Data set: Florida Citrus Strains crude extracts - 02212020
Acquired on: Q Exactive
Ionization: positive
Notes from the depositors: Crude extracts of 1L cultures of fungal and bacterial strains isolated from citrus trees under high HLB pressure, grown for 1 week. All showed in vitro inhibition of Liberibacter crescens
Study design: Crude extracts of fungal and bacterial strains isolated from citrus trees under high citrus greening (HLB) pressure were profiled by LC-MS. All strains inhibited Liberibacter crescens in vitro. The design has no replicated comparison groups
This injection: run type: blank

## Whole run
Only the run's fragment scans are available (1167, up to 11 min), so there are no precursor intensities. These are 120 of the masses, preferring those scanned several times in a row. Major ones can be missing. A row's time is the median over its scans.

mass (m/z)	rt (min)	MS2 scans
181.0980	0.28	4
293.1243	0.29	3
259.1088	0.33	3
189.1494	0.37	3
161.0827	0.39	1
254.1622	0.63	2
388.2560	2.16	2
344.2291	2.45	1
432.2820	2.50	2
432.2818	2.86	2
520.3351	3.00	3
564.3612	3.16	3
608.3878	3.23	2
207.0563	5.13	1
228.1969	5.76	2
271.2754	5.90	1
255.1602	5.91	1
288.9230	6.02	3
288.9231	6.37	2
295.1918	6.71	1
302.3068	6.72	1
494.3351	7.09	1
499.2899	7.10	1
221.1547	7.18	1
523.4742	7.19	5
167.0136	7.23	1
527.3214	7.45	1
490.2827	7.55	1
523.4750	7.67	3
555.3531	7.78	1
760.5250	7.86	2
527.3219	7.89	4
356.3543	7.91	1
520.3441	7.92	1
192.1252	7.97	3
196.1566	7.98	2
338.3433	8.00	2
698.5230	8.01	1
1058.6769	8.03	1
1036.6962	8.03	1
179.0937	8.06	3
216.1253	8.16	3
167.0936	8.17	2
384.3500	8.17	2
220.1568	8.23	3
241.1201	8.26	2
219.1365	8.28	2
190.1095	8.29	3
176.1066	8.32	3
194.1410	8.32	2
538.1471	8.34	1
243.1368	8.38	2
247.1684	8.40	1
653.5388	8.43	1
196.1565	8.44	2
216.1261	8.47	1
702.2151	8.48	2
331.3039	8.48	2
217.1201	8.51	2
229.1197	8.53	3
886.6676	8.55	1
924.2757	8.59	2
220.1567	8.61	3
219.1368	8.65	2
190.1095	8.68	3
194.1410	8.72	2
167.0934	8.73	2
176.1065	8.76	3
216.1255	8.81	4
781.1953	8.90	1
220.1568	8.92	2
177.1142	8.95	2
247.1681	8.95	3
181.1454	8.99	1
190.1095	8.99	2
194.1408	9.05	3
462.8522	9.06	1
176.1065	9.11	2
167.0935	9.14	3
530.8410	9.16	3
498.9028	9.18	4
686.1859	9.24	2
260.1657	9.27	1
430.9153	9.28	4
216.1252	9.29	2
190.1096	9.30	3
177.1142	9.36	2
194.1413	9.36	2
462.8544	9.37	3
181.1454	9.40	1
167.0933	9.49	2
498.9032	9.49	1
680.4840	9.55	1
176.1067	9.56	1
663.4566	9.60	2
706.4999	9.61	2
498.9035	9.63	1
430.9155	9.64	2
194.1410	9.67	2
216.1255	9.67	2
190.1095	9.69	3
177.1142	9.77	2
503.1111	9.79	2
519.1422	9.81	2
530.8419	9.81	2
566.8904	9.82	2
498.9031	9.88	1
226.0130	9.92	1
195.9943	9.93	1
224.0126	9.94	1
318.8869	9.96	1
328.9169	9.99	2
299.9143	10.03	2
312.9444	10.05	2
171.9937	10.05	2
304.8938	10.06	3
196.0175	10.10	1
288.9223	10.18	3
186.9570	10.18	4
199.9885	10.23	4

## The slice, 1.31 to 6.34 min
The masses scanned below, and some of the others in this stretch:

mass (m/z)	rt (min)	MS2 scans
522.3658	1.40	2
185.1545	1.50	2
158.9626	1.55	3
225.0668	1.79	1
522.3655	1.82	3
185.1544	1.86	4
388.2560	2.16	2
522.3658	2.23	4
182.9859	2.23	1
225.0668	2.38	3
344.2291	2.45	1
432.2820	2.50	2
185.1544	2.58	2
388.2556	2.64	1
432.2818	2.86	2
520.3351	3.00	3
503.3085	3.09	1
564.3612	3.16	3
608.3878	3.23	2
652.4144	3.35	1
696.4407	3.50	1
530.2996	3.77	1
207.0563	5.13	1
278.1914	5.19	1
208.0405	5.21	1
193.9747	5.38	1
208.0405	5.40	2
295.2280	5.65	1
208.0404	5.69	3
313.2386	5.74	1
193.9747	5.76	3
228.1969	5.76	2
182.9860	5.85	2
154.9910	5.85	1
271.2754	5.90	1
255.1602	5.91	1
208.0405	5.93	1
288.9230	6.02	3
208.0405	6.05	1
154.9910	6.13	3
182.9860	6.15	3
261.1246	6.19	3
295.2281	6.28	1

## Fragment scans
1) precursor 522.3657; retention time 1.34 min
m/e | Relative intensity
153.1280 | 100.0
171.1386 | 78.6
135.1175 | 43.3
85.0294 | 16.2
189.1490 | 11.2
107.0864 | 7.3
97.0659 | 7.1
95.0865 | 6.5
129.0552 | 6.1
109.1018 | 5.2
C26H52NO9+; most likely C26H48O9 as [M+NH4]+. No structure assigned. Confidence 1.00.
Peaks:
- 189.1490 C10H21O3+
- 171.1386 C10H19O2+
- 153.1280 C10H17O+
- 135.1175 C10H15+
- 129.0552 C6H9O3+
- 109.1018 C8H13+
- 107.0864 C8H11+
- 97.0659 C6H9O+
- 95.0865 C7H11+
- 85.0294 C4H5O2+

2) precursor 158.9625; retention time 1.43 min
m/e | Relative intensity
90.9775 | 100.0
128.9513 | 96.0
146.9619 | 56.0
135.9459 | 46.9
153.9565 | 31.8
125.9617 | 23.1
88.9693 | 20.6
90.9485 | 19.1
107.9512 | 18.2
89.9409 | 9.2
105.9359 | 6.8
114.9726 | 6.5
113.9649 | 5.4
Reads as salt cluster ion. Confidence 0.80.

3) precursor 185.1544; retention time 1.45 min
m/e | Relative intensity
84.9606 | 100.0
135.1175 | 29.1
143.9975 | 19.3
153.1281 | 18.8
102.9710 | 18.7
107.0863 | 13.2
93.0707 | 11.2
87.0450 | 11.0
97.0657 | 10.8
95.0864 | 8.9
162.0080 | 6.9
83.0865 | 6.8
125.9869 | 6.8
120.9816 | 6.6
The ion is C11H21O2+. Some main peaks are unassigned, so the spectrum may be mixed.

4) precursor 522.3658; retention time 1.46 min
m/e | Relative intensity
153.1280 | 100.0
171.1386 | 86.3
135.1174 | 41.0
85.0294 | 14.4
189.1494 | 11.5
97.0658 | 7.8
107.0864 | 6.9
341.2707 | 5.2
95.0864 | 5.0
C26H52NO9+; most likely C26H48O9 as [M+NH4]+. No structure assigned. Confidence 1.00. Class: Fatty Acyls.
Peaks:
- 341.2707 C20H37O4+
- 189.1494 C10H21O3+
- 171.1386 C10H19O2+
- 153.1280 C10H17O+
- 135.1174 C10H15+
- 107.0864 C8H11+
- 97.0658 C6H9O+
- 95.0864 C7H11+
- 85.0294 C4H5O2+

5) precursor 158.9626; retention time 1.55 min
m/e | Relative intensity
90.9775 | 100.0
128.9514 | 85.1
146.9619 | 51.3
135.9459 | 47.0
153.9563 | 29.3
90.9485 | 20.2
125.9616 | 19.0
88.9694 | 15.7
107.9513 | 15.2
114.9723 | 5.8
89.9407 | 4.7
Reads as salt cluster ion. Confidence 0.80.

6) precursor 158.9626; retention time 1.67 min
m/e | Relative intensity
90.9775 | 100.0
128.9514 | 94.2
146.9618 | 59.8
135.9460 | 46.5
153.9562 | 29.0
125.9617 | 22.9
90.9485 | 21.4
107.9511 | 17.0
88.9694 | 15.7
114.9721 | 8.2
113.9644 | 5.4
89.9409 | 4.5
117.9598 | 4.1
Reads as salt cluster ion. Confidence 0.80.

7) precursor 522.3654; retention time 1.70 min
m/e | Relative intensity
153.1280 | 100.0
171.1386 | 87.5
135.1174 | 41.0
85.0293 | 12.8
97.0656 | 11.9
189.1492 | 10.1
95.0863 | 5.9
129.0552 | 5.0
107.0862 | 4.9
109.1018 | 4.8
C26H52NO9+; most likely C26H48O9 as [M+NH4]+. No structure assigned. Confidence 1.00.
Peaks:
- 189.1492 C10H21O3+
- 171.1386 C10H19O2+
- 153.1280 C10H17O+
- 135.1174 C10H15+
- 129.0552 C6H9O3+
- 109.1018 C8H13+
- 107.0862 C8H11+
- 97.0656 C6H9O+
- 95.0863 C7H11+
- 85.0293 C4H5O2+

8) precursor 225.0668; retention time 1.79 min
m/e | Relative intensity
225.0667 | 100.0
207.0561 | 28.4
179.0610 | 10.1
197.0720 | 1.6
[M+H]+ of C13H8N2O2; probably phenazine-1-carboxylic acid, O=C(O)c1cccc2nc3ccccc3nc12 or a near isomer. Confidence 0.88. Class: Diazanaphthalenes.
Peaks:
- 225.0667 precursor
- 207.0561 C13H7N2O+
- 197.0720 C12H9N2O+
- 179.0610 C12H7N2+
Possible structures for C13H8N2O2 [M+H]+ (probability):
- phenazine-1-carboxylic acid, O=C(O)c1cccc2nc3ccccc3nc12, p=0.45
- not listed, p=0.55

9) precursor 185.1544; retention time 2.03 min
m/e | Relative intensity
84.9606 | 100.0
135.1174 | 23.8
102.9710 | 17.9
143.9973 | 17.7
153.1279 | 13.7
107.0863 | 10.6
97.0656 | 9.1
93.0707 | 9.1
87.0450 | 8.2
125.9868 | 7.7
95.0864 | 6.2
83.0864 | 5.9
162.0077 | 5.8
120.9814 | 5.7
The ion is C11H21O2+. Some main peaks are unassigned, so the spectrum may be mixed.

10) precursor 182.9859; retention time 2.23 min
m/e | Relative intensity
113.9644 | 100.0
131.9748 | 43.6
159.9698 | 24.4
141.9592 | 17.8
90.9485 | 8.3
Reads as inorganic or metal-containing ion. Confidence 0.80.

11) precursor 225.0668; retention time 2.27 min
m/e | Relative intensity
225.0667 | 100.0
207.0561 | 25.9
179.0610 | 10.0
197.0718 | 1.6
[M+H]+ of C13H8N2O2; probably phenazine-1-carboxylic acid, O=C(O)c1cccc2nc3ccccc3nc12 or a near isomer. Confidence 0.88.
Peaks:
- 225.0667 precursor
- 207.0561 C13H7N2O+
- 197.0718 C12H9N2O+
- 179.0610 C12H7N2+
Possible structures for C13H8N2O2 [M+H]+ (probability):
- phenazine-1-carboxylic acid, O=C(O)c1cccc2nc3ccccc3nc12, p=0.45
- not listed, p=0.55

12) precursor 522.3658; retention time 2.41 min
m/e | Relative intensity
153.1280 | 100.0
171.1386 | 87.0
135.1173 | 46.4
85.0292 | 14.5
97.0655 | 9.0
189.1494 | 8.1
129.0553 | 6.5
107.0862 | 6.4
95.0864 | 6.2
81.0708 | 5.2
C26H52NO9+; most likely C26H48O9 as [M+NH4]+. No structure assigned. Confidence 1.00.
Peaks:
- 189.1494 C10H21O3+
- 171.1386 C10H19O2+
- 153.1280 C10H17O+
- 135.1173 C10H15+
- 129.0553 C6H9O3+
- 107.0862 C8H11+
- 97.0655 C6H9O+
- 95.0864 C7H11+
- 85.0292 C4H5O2+
- 81.0708 C6H9+

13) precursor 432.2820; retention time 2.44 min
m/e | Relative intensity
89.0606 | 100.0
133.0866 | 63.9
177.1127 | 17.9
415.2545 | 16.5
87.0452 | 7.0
Likely Nonaethylene glycol, OCCOCCOCCOCCOCCOCCOCCOCCOCCO (C18H38O10, [M+NH4]+). Confidence 0.88.
Peaks:
- 177.1127 C8H17O4+
- 133.0866 C6H13O3+
- 89.0606 C4H9O2+
- 87.0452 C4H7O2+
Possible structures for C18H38O10 [M+NH4]+ (probability):
- Nonaethylene glycol, OCCOCCOCCOCCOCCOCCOCCOCCOCCO, p=0.88
- not listed, p=0.12

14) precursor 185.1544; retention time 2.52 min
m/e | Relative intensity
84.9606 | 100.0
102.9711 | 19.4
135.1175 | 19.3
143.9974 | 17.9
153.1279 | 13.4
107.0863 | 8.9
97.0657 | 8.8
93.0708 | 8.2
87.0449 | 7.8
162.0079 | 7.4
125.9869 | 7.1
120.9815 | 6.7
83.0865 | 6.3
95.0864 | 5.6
The ion is C11H21O2+. Some main peaks are unassigned, so the spectrum may be mixed.

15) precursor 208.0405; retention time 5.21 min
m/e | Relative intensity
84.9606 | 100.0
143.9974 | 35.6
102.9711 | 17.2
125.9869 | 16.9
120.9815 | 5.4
Reads as calcium adduct ion (CaC7H10N3O2+). Confidence 0.80.

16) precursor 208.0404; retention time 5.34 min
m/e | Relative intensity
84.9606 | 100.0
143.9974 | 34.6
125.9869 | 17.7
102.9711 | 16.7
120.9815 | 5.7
Reads as calcium adduct ion (CaC7H10N3O2+). Confidence 0.80.

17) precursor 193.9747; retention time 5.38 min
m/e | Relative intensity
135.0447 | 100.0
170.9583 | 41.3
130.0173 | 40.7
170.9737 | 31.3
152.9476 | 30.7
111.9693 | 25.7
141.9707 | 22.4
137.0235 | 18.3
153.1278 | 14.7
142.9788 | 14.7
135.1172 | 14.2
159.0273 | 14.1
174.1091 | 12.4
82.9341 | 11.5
Reads as inorganic or metal-containing ion. Confidence 0.80.

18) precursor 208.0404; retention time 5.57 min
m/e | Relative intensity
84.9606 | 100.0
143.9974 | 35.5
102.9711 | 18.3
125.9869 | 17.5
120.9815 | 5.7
Reads as calcium adduct ion (CaC7H10N3O2+). Confidence 0.80.

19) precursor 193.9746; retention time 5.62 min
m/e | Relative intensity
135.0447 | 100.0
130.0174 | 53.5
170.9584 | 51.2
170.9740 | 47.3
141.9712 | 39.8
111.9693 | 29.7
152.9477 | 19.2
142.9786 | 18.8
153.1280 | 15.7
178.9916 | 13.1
Reads as inorganic or metal-containing ion. Confidence 0.80.

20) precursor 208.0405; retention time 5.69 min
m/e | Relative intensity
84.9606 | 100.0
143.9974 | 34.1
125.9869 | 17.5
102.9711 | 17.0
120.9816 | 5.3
Reads as calcium adduct ion (CaC7H10N3O2+). Confidence 0.80.

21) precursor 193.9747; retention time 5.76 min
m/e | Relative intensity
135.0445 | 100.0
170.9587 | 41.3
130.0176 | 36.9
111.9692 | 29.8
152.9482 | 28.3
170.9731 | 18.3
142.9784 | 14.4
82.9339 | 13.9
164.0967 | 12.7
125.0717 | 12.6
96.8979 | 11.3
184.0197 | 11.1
Reads as inorganic or metal-containing ion. A better scan would help confirm this. Confidence 0.78.

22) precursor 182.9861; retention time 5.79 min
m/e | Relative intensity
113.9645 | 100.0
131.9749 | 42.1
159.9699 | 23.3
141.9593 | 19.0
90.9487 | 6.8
Reads as inorganic or metal-containing ion. Confidence 0.80.

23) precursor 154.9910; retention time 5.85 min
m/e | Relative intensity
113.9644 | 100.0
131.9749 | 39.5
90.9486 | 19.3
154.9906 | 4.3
Reads as inorganic or metal-containing ion. Confidence 0.80.

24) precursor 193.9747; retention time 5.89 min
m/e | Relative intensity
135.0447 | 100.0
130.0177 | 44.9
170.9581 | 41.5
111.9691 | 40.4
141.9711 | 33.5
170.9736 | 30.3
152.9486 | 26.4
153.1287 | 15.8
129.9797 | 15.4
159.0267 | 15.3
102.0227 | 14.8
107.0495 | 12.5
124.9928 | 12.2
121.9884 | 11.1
No confident match or formula.

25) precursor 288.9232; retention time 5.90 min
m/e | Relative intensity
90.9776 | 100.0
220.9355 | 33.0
Reads as inorganic or metal-containing ion. Confidence 0.65.

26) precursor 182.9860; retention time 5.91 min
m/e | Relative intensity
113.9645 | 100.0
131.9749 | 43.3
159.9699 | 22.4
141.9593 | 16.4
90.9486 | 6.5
Reads as inorganic or metal-containing ion. Confidence 0.80.

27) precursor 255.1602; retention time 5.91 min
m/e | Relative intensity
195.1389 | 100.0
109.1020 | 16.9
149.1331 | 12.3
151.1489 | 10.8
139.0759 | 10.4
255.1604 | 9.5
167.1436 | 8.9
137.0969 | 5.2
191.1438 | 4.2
C14H23O4+; most likely C14H22O4 as [M+H]+. No structure assigned. Confidence 0.91.
Peaks:
- 255.1604 precursor
- 195.1389 C12H19O2+
- 191.1438 C13H19O+
- 167.1436 C11H19O+
- 151.1489 C11H19+
- 149.1331 C11H17+
- 139.0759 C8H11O2+
- 137.0969 C9H13O+
- 109.1020 C8H13+

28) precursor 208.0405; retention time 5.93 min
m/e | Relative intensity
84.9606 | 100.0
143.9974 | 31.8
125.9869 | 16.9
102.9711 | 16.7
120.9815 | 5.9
Reads as calcium adduct ion (CaC7H10N3O2+). Confidence 0.80.

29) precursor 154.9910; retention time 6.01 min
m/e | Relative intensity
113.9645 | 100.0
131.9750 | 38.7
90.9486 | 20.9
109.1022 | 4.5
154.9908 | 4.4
Reads as iron adduct ion (FeC4H7N2O+). Confidence 0.92.

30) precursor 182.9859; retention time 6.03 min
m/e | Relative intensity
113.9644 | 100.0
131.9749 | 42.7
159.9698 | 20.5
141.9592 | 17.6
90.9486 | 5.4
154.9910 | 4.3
Reads as inorganic or metal-containing ion. Confidence 0.80.

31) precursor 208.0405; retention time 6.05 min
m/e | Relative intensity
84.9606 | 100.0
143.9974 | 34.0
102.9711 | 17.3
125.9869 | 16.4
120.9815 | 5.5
Reads as calcium adduct ion (CaC7H10N3O2+). Confidence 0.80.

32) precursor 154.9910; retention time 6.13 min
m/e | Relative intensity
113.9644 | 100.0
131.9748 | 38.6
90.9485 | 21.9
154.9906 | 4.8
Reads as inorganic or metal-containing ion. Confidence 0.80.

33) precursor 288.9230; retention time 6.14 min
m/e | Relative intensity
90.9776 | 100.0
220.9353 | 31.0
Reads as inorganic or metal-containing ion. Confidence 0.65.

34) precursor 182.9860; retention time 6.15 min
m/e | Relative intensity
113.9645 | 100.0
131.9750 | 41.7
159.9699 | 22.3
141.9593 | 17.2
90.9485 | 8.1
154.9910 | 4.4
Reads as inorganic or metal-containing ion. Confidence 0.80.

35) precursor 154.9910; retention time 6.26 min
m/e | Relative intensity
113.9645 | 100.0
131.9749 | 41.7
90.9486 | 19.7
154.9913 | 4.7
Reads as inorganic or metal-containing ion. Confidence 0.80.

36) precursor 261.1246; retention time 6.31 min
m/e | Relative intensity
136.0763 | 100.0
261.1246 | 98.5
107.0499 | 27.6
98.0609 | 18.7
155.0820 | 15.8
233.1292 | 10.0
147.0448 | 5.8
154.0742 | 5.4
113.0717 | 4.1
C14H16N2O3, seen as [M+H]+. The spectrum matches cyclo(tyrosyl-prolyl), O=C1NC(Cc2ccc(O)cc2)C(=O)N2CCCC12 (MSI level 2).
Peaks:
- 261.1246 precursor
- 233.1292 C13H17N2O2+
- 155.0820 C7H11N2O2+
- 147.0448 C9H7O2+
- 136.0763 C8H10NO+ tyrosine immonium
- 113.0717 C5H9N2O+
- 107.0499 C7H7O+ hydroxybenzyl
- 98.0609 C5H8NO+

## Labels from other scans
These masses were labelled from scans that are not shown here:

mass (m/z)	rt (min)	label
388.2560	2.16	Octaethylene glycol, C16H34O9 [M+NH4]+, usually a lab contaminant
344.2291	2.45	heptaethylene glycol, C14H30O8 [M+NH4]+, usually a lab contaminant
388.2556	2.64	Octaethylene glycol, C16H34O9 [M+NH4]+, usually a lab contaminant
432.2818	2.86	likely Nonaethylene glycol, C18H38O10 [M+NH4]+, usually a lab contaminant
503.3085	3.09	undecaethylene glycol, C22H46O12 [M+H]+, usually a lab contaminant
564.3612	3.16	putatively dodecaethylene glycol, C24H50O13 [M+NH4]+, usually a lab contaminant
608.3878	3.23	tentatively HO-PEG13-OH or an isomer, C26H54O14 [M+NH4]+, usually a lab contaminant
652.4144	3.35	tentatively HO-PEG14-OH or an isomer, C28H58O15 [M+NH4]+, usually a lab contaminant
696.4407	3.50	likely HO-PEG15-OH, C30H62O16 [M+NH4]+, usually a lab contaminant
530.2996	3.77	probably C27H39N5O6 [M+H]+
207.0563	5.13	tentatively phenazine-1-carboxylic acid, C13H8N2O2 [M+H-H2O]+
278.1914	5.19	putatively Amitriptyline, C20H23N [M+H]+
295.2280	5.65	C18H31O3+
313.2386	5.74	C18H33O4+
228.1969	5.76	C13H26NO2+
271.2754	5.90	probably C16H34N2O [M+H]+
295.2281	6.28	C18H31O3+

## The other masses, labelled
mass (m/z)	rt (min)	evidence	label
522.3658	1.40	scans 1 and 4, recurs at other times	probably C26H48O9 [M+NH4]+ (perhaps background, or a peak's tail)
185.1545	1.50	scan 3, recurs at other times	probably C11H21O2+ (the spectrum may be mixed) (perhaps background, or a peak's tail)
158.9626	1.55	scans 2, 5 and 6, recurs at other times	probably a salt cluster ion (perhaps background, or a peak's tail)
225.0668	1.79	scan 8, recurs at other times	likely phenazine-1-carboxylic acid or an isomer, C13H8N2O2 [M+H]+ (perhaps background, or a peak's tail)
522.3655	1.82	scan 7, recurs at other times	probably C26H48O9 [M+NH4]+ (perhaps background, or a peak's tail)
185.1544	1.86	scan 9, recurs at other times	probably C11H21O2+ (the spectrum may be mixed) (perhaps background, or a peak's tail)
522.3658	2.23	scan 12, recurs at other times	probably C26H48O9 [M+NH4]+ (perhaps background, or a peak's tail)
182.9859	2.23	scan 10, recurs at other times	probably an inorganic or metal-containing ion (perhaps background, or a peak's tail)
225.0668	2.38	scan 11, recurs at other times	likely phenazine-1-carboxylic acid or an isomer, C13H8N2O2 [M+H]+ (perhaps background, or a peak's tail)
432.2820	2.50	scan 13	likely Nonaethylene glycol, C18H38O10 [M+NH4]+, usually a lab contaminant
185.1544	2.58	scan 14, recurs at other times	probably C11H21O2+ (the spectrum may be mixed) (perhaps background, or a peak's tail)
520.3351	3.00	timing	probably [M+NH4]+ of the molecule that gives 503.3085 (undecaethylene glycol), usually a lab contaminant
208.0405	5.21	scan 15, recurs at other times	probably a calcium adduct ion (perhaps background, or a peak's tail)
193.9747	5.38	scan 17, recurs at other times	probably an inorganic or metal-containing ion (perhaps background, or a peak's tail)
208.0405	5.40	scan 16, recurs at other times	probably a calcium adduct ion (perhaps background, or a peak's tail)
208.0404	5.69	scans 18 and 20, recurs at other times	probably a calcium adduct ion (perhaps background, or a peak's tail)
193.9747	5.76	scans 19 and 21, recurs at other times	probably an inorganic or metal-containing ion (perhaps background, or a peak's tail)
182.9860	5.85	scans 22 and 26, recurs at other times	probably an inorganic or metal-containing ion (perhaps background, or a peak's tail)
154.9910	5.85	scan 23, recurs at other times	probably an inorganic or metal-containing ion (perhaps background, or a peak's tail)
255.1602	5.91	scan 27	probably C14H22O4 [M+H]+
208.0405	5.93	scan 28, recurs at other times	probably a calcium adduct ion (perhaps background, or a peak's tail)
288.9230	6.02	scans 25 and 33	probably an inorganic or metal-containing ion
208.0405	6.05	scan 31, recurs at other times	probably a calcium adduct ion (perhaps background, or a peak's tail)
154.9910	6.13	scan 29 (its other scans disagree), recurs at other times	probably an iron adduct ion (perhaps background, or a peak's tail)
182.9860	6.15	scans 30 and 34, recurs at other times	probably an inorganic or metal-containing ion (perhaps background, or a peak's tail)
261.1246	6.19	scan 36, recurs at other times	putatively cyclo(tyrosyl-prolyl), C14H16N2O3 [M+H]+ (perhaps background, or a peak's tail)

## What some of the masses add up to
- At 3.09 min, 2 masses probably come from one molecule, undecaethylene glycol (C22H46O12), usually a lab contaminant: 503.3085 [M+H]+ and 520.3351 [M+NH4]+.